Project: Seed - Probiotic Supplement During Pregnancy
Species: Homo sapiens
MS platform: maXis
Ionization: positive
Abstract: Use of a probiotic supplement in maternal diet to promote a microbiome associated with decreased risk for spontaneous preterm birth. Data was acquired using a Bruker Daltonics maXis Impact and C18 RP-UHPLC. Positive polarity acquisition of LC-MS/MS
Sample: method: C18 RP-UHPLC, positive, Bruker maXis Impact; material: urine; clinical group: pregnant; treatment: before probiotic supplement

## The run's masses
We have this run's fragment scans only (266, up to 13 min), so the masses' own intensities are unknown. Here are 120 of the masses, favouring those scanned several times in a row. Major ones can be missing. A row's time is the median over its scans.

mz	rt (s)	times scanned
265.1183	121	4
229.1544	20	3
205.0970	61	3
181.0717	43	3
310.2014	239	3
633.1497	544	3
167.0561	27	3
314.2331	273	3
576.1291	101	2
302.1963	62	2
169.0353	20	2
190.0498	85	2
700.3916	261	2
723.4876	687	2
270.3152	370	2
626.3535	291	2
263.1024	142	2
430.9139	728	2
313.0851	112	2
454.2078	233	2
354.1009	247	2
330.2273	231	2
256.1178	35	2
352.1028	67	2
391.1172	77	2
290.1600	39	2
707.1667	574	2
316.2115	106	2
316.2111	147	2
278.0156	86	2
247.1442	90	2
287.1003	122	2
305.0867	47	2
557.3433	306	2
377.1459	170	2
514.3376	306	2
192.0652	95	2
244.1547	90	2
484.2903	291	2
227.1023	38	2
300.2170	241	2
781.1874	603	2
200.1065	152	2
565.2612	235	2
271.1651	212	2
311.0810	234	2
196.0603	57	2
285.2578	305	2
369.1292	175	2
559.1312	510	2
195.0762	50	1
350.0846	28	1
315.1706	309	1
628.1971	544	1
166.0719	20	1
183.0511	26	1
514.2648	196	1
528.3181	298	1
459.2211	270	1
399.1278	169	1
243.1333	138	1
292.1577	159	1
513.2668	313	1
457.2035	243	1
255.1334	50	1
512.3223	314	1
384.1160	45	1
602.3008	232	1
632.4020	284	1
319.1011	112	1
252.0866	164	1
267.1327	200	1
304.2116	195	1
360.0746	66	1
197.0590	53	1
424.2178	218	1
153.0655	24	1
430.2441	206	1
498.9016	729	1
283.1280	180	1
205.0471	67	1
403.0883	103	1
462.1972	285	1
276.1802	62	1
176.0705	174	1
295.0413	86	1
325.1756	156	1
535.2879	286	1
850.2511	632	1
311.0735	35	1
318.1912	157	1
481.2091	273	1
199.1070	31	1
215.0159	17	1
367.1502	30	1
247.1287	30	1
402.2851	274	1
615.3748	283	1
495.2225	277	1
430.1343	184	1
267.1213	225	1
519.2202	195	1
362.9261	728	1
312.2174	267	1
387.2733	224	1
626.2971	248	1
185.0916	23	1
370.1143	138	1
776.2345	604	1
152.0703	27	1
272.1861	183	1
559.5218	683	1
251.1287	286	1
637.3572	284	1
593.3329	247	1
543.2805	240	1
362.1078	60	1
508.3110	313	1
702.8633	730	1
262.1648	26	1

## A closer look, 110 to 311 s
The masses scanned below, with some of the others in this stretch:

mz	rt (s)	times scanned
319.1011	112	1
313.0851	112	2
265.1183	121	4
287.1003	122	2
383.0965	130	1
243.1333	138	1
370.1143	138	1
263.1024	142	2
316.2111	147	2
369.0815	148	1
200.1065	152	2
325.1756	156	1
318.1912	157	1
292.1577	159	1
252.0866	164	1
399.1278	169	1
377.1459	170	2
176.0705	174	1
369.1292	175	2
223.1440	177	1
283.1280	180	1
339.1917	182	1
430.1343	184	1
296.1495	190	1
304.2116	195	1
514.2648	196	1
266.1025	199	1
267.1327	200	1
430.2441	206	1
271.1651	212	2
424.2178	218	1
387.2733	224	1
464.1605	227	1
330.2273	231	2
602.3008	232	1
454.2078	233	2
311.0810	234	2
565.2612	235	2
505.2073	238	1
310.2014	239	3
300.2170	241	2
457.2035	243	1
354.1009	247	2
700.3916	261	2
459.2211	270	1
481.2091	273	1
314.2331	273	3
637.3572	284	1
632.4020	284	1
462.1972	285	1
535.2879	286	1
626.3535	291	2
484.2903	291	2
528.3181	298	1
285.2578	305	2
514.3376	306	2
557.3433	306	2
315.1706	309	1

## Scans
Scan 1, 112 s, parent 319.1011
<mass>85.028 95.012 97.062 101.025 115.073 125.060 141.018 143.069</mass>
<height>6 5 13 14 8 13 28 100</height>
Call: Ion C13H19O9+, likely [M+H]+ of C13H18O9; structure open. (p = 0.89).
Candidates for C13H18O9 [M+H]+, with the chance of each: CCC1OC(C)=C(OC2OC(C(=O)O)C(O)C(O)C2O)C1=O (in silico) 11% | CC1=C(OC2OC(C(=O)O)C(O)C(O)C2O)C(=O)CC(C)O1 (in silico) 4% | something else 85%
Peak formulas, by exact mass: m/z 85.028 C4H5O2+ | m/z 95.012 C5H3O2+ | m/z 125.060 C7H9O2+ | m/z 141.018 C6H5O4+ | m/z 143.069 C7H11O3+

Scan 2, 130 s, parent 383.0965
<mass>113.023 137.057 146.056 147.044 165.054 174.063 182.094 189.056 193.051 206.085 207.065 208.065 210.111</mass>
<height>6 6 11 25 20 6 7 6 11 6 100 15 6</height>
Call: Tentative composition C17H19O10+. (p = 0.56).
Peak formulas, by exact mass: m/z 113.023 C5H5O3+ | m/z 147.044 C9H7O2+ | m/z 165.054 C9H9O3+ | m/z 207.065 C11H11O4+

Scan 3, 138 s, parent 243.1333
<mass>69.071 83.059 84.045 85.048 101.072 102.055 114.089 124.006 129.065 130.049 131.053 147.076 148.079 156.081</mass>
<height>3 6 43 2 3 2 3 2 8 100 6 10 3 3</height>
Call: Ion C11H19N2O4+, likely [M+H]+ of C11H18N2O4; structure open. (p = 0.98). Class: Carboxylic acids and derivatives.
Candidates for C11H18N2O4 [M+H]+, with the chance of each: 5-amino-2-(hex-2-enoylamino)-5-oxopentanoic acid, CCCC=CC(=O)NC(CCC(N)=O)C(=O)O (in silico) 19% | something else 81%
Peak formulas, by exact mass: m/z 83.059 C4H7N2+ | m/z 84.045 C4H6NO+ | m/z 129.065 C5H9N2O2+ | m/z 130.049 C5H8NO3+ | m/z 147.076 C5H11N2O3+

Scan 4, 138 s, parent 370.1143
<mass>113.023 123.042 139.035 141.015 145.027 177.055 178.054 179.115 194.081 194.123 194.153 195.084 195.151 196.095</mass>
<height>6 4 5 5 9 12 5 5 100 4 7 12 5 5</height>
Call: Ion C16H20NO9+, likely [M+H]+ of C16H19NO9; structure open. (p = 0.79).
Candidates for C16H19NO9 [M+H]+, with the chance of each: COc1cc(C=CC(N)=O)ccc1OC1OC(C(=O)O)C(O)C(O)C1O (in silico) 14% | something else 86%
Peak formulas, by exact mass: m/z 113.023 C5H5O3+ | m/z 145.027 C9H5O2+ | m/z 177.055 C10H9O3+ | m/z 194.081 C10H12NO3+

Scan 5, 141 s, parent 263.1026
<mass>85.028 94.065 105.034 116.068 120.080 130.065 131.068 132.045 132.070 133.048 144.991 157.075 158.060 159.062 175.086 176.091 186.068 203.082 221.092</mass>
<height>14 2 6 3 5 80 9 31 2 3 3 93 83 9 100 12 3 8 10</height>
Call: Ion C13H15N2O4+, likely [M+H]+ of C13H14N2O4; structure open. (p = 0.96).
Peak formulas, by exact mass: m/z 85.028 C4H5O2+ | m/z 105.034 C7H5O+ | m/z 120.080 C8H10N+ | m/z 130.065 C9H8N+ | m/z 132.045 C8H6NO+ | m/z 157.075 C10H9N2+ | m/z 158.060 C10H8NO+ | m/z 175.086 C10H11N2O+ | m/z 203.082 C11H11N2O2+ | m/z 221.092 C11H13N2O3+

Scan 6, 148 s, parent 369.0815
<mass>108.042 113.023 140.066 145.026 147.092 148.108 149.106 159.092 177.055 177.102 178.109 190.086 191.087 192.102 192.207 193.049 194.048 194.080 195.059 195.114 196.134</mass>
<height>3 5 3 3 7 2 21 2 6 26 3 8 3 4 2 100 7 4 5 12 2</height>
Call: Mass differences fit C6H8O6 to 193.049. By mass alone: 149.106 C9H13N2+.

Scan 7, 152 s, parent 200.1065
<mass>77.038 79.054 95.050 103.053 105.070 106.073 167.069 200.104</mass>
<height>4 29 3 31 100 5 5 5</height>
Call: Composition C13H14NO+; not identified further. (p = 0.99).
Peak formulas, by exact mass: m/z 79.054 C6H7+ | m/z 103.053 C8H7+ | m/z 105.070 C8H9+ | m/z 200.104 C13H14NO+ precursor

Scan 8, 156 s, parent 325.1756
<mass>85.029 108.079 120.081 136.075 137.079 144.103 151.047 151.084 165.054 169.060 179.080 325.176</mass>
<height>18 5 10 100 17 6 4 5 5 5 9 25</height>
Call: Tentative composition C16H25N2O5+. (p = 0.64).
Candidates for C16H24N2O5 [M+H]+, with the chance of each: C[N+](C)(C)CC(CC(=O)[O-])OC(=O)C(N)Cc1ccc(O)cc1 (in silico) 11% | something else 89%
Peak formulas, by exact mass: m/z 120.081 C8H10N+ | m/z 136.075 C8H10NO+ | m/z 165.054 C9H9O3+ | m/z 169.060 C7H9N2O3+ | m/z 179.080 C9H11N2O2+ | m/z 325.176 C16H25N2O5+ precursor

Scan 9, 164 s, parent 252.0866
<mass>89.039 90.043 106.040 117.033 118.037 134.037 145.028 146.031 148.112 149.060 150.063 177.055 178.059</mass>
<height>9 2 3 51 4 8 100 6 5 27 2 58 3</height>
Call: Composition C12H14NO5+; not identified further. (p = 0.99).
Peak formulas, by exact mass: m/z 89.039 C7H5+ | m/z 117.033 C8H5O+ | m/z 145.028 C9H5O2+ | m/z 149.060 C9H9O2+ | m/z 177.055 C10H9O3+

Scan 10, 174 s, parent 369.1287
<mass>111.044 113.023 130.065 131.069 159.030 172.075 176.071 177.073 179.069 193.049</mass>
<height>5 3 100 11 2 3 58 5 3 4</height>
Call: Ion C16H21N2O8+, likely [M+NH4]+ of C16H17NO8; structure open. (p = 0.99).
Candidates for C16H17NO8 [M+NH4]+, with the chance of each: O=C(O)Cc1cn(C2OC(C(=O)O)C(O)C(O)C2O)c2ccccc12 (in silico) 13% | Indolylacetylglucuronide, O=C(Cc1c[nH]c2ccccc12)OC1OC(C(=O)O)C(O)C(O)C1O 5% | something else 82%
Peak formulas, by exact mass: m/z 111.044 C6H7O2+ | m/z 130.065 C9H8N+ | m/z 176.071 C10H10NO2+

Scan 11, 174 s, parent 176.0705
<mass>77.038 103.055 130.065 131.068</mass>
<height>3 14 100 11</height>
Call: Ion C10H10NO2+, likely [M+H]+ of C10H9NO2; structure open. (p = 1.00). Class: Indoles and derivatives.
Candidates for C10H9NO2 [M+H]+, with the chance of each: Indole-3-acetic acid, O=C(O)Cc1c[nH]c2ccccc12 38% | something else 62%
Peak formulas, by exact mass: m/z 103.055 C8H7+ | m/z 130.065 C9H8N+

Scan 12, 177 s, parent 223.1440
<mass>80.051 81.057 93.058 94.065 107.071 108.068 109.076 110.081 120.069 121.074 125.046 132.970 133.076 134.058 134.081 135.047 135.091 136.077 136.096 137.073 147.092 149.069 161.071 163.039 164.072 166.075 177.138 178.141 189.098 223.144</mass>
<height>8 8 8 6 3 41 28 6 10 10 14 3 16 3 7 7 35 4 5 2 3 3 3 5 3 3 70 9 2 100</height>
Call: Composition C12H19N2O2+; not identified further. (p = 1.00). Class: Carboxylic acids and derivatives.
Peak formulas, by exact mass: m/z 94.065 C6H8N+ | m/z 108.068 C6H8N2+• | m/z 109.076 C6H9N2+ | m/z 133.076 C8H9N2+ | m/z 135.091 C8H11N2+ | m/z 177.138 C11H17N2+ | m/z 223.144 C12H19N2O2+ precursor

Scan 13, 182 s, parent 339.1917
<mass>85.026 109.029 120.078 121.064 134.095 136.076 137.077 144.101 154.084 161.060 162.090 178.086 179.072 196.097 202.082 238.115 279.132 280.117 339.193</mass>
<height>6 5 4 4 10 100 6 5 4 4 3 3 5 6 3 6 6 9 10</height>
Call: Formula candidates: C17H27N2O5+, score 0.54. If right, neutral C17H26N2O5, [M+H]+. If C17H27N2O5+: fragment formulas: 280.117 C14H18NO5+, 279.132 C14H19N2O4+, 196.097 C10H14NO3+, 144.101 C7H14NO2+, 136.076 C8H10NO+, 134.095 C9H12N+, 109.029 C6H5O2+.

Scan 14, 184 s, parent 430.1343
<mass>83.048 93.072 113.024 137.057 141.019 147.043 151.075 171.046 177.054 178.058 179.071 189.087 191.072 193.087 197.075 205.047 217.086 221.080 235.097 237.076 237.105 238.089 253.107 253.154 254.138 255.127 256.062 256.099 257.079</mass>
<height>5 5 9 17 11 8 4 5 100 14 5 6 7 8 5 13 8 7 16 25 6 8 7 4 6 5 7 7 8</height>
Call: Tentative composition C18H24NO11+. (p = 0.79).
Peak formulas, by exact mass: m/z 83.048 C5H7O+ | m/z 147.043 C9H7O2+ | m/z 151.075 C9H11O2+ | m/z 177.054 C10H9O3+ | m/z 179.071 C10H11O3+ | m/z 217.086 C13H13O3+ | m/z 221.080 C12H13O4+ | m/z 235.097 C16H13NO+• | m/z 237.076 C12H13O5+ | m/z 253.107 C13H17O5+ | m/z 254.138 C13H20NO4+ | m/z 257.079 C15H13O4+

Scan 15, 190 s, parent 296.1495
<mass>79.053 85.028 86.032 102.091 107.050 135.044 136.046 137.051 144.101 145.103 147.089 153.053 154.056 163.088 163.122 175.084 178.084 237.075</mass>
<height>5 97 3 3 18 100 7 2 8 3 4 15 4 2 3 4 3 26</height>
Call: Composition C15H22NO5+; not identified further. (p = 0.99).
Peak formulas, by exact mass: m/z 79.053 C6H7+ | m/z 85.028 C4H5O2+ | m/z 107.050 C7H7O+ | m/z 135.044 C8H7O2+ | m/z 144.101 C7H14NO2+ | m/z 237.075 C12H13O5+

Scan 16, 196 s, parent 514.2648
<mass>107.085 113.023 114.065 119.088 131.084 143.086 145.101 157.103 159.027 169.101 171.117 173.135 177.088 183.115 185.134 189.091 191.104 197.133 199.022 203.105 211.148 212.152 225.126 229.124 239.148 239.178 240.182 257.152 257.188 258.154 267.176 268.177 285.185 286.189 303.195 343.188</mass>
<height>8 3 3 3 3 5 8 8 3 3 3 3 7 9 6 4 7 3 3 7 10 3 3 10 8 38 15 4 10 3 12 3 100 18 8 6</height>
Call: Ion C25H40NO10+, likely [M+NH4]+ of C25H36O10; structure open. (p = 0.77).
Peak formulas, by exact mass: m/z 107.085 C8H11+ | m/z 143.086 C11H11+ | m/z 145.101 C11H13+ | m/z 183.115 C14H15+ | m/z 211.148 C16H19+ | m/z 239.148 C10H23O6+ | m/z 239.178 C18H23+ | m/z 257.188 C18H25O+ | m/z 285.185 C19H25O2+ | m/z 303.195 C19H27O3+

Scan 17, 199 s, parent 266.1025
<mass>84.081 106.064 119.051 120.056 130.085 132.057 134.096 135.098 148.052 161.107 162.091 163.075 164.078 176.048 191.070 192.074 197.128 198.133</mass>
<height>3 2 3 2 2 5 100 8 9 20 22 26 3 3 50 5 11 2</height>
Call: Ion C13H16NO5+, likely [M+H]+ of C13H15NO5; structure open. (p = 0.90).
Candidates for C13H15NO5 [M+H]+, with the chance of each: COc1ccc(C=CC(=O)NCC(=O)O)cc1OC (in silico) 15% | something else 85%
Peak formulas, by exact mass: m/z 134.096 C9H12N+ | m/z 162.091 C10H12NO+ | m/z 163.075 C10H11O2+ | m/z 191.070 C11H11O3+

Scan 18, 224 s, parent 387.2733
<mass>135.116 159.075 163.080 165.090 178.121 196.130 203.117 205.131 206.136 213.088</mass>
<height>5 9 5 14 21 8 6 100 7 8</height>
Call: Tentative composition C20H36N4NaO2+. (p = 0.78).
Peak formulas, by exact mass: m/z 135.116 C10H15+ | m/z 165.090 C10H13O2+ | m/z 178.121 C11H16NO+ | m/z 196.130 C9H19NNaO2+ | m/z 203.117 C12H15N2O+ | m/z 205.131 C10H18N2NaO+ | m/z 213.088 C12H14NaO2+

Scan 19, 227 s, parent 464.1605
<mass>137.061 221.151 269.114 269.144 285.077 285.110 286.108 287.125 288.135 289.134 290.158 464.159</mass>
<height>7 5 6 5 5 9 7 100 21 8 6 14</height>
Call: Ion C21H28NaO10+, likely [M+Na]+ of C21H28O10; structure open. What was isolated is the M+1 isotope of that ion. (p = 0.84)

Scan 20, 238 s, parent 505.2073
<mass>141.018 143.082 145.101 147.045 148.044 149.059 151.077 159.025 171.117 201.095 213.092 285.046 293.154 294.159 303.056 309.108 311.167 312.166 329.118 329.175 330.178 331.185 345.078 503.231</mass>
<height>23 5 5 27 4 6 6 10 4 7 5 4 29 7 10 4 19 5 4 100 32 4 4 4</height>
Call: Tentative composition C26H33O10+. Another ion of the same compound would help confirm this. (p = 0.65).
Peak formulas, by exact mass: m/z 141.018 C6H5O4+ | m/z 145.101 C11H13+ | m/z 149.059 C9H9O2+ | m/z 293.154 C20H21O2+ | m/z 329.175 C20H25O4+

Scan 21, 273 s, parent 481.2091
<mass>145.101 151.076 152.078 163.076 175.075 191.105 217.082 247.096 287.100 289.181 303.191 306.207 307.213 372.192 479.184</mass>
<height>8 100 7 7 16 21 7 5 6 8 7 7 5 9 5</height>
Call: By mass alone: 151.076 C9H11O2+, 145.101 C11H13+.

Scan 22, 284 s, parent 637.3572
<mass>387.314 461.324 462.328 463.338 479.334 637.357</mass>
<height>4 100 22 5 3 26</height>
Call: Ion C32H54NaO11+, likely [M+Na]+ of C32H54O11; structure open. Another ion of the same compound would help confirm this. (p = 0.70).
Peak formulas, by exact mass: m/z 463.338 C26H48NaO5+ | m/z 637.357 C32H54NaO11+ precursor

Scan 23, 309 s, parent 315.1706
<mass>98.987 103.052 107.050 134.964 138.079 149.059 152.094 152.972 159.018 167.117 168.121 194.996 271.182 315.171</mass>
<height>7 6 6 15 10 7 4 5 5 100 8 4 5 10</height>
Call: Tentative composition C18H23N2O3+. (p = 0.59).
Peak formulas, by exact mass: m/z 107.050 C7H7O+ | m/z 138.079 C7H10N2O+• | m/z 149.059 C9H9O2+ | m/z 167.117 C9H15N2O+ | m/z 315.171 C18H23N2O3+ precursor

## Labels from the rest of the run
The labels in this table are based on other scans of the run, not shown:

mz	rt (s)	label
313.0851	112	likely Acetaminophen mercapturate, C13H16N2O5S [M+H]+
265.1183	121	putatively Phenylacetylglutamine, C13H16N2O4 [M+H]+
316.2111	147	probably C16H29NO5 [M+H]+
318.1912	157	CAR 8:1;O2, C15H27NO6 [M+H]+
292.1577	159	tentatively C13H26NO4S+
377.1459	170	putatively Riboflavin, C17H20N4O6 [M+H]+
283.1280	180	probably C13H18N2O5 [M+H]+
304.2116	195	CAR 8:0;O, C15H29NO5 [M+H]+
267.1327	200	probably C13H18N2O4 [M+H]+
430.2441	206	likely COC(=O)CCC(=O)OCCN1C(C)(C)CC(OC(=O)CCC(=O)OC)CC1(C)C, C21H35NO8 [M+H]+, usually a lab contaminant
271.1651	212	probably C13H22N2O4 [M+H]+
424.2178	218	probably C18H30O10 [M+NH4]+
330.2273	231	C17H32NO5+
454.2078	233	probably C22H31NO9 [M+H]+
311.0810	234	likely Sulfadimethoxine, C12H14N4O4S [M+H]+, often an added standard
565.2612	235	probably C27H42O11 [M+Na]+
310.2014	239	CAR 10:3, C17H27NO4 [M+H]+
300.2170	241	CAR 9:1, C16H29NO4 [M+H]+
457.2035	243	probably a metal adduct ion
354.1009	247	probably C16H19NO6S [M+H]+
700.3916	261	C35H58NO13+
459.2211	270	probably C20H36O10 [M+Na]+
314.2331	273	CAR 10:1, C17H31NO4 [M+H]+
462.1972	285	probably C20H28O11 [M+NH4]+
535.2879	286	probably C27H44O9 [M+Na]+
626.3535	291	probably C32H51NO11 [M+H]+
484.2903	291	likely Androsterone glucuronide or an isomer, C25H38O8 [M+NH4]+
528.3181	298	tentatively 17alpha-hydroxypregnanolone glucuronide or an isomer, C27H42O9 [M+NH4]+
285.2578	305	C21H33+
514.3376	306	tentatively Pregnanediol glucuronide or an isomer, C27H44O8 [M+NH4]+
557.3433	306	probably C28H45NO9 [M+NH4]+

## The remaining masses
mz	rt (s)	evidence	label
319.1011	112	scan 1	probably C13H18O9 [M+H]+
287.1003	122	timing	probably [M+Na]+ of the molecule that gives 265.1183 (putatively Phenylacetylglutamine)
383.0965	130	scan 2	tentatively C17H19O10+
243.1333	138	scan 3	probably C11H18N2O4 [M+H]+
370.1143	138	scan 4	probably C16H19NO9 [M+H]+
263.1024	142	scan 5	probably C13H14N2O4 [M+H]+
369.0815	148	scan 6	unknown
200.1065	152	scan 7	C13H14NO+
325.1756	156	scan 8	tentatively C16H25N2O5+
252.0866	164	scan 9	C12H14NO5+
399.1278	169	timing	probably [M+Na]+ of the molecule that gives 377.1459 (putatively Riboflavin)
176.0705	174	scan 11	probably C10H9NO2 [M+H]+
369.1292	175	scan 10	probably C16H17NO8 [M+NH4]+
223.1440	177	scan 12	C12H19N2O2+
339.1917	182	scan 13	unknown
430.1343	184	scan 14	tentatively C18H24NO11+
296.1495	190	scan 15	C15H22NO5+
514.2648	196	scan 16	probably C25H36O10 [M+NH4]+
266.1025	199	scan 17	probably C13H15NO5 [M+H]+
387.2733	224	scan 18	tentatively C20H36N4NaO2+
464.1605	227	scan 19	perhaps an isotope peak of C21H28NaO10+
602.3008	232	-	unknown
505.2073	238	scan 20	tentatively C26H33O10+
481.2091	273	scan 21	unknown
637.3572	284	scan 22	probably C32H54O11 [M+Na]+
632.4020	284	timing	probably [M+NH4]+ of the molecule that gives 637.3572 (C32H54O11)
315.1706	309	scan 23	tentatively C18H23N2O3+

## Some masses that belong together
- At 121 s, 2 masses probably come from one molecule, putatively Phenylacetylglutamine (C13H16N2O4): 265.1183 [M+H]+ and 287.1003 [M+Na]+.
- At 170 s, 2 masses probably come from one molecule, putatively Riboflavin (C17H20N4O6): 377.1459 [M+H]+ and 399.1278 [M+Na]+.
- At 284 s, 2 masses probably come from one molecule, C32H54O11: 637.3572 [M+Na]+ and 632.4020 [M+NH4]+.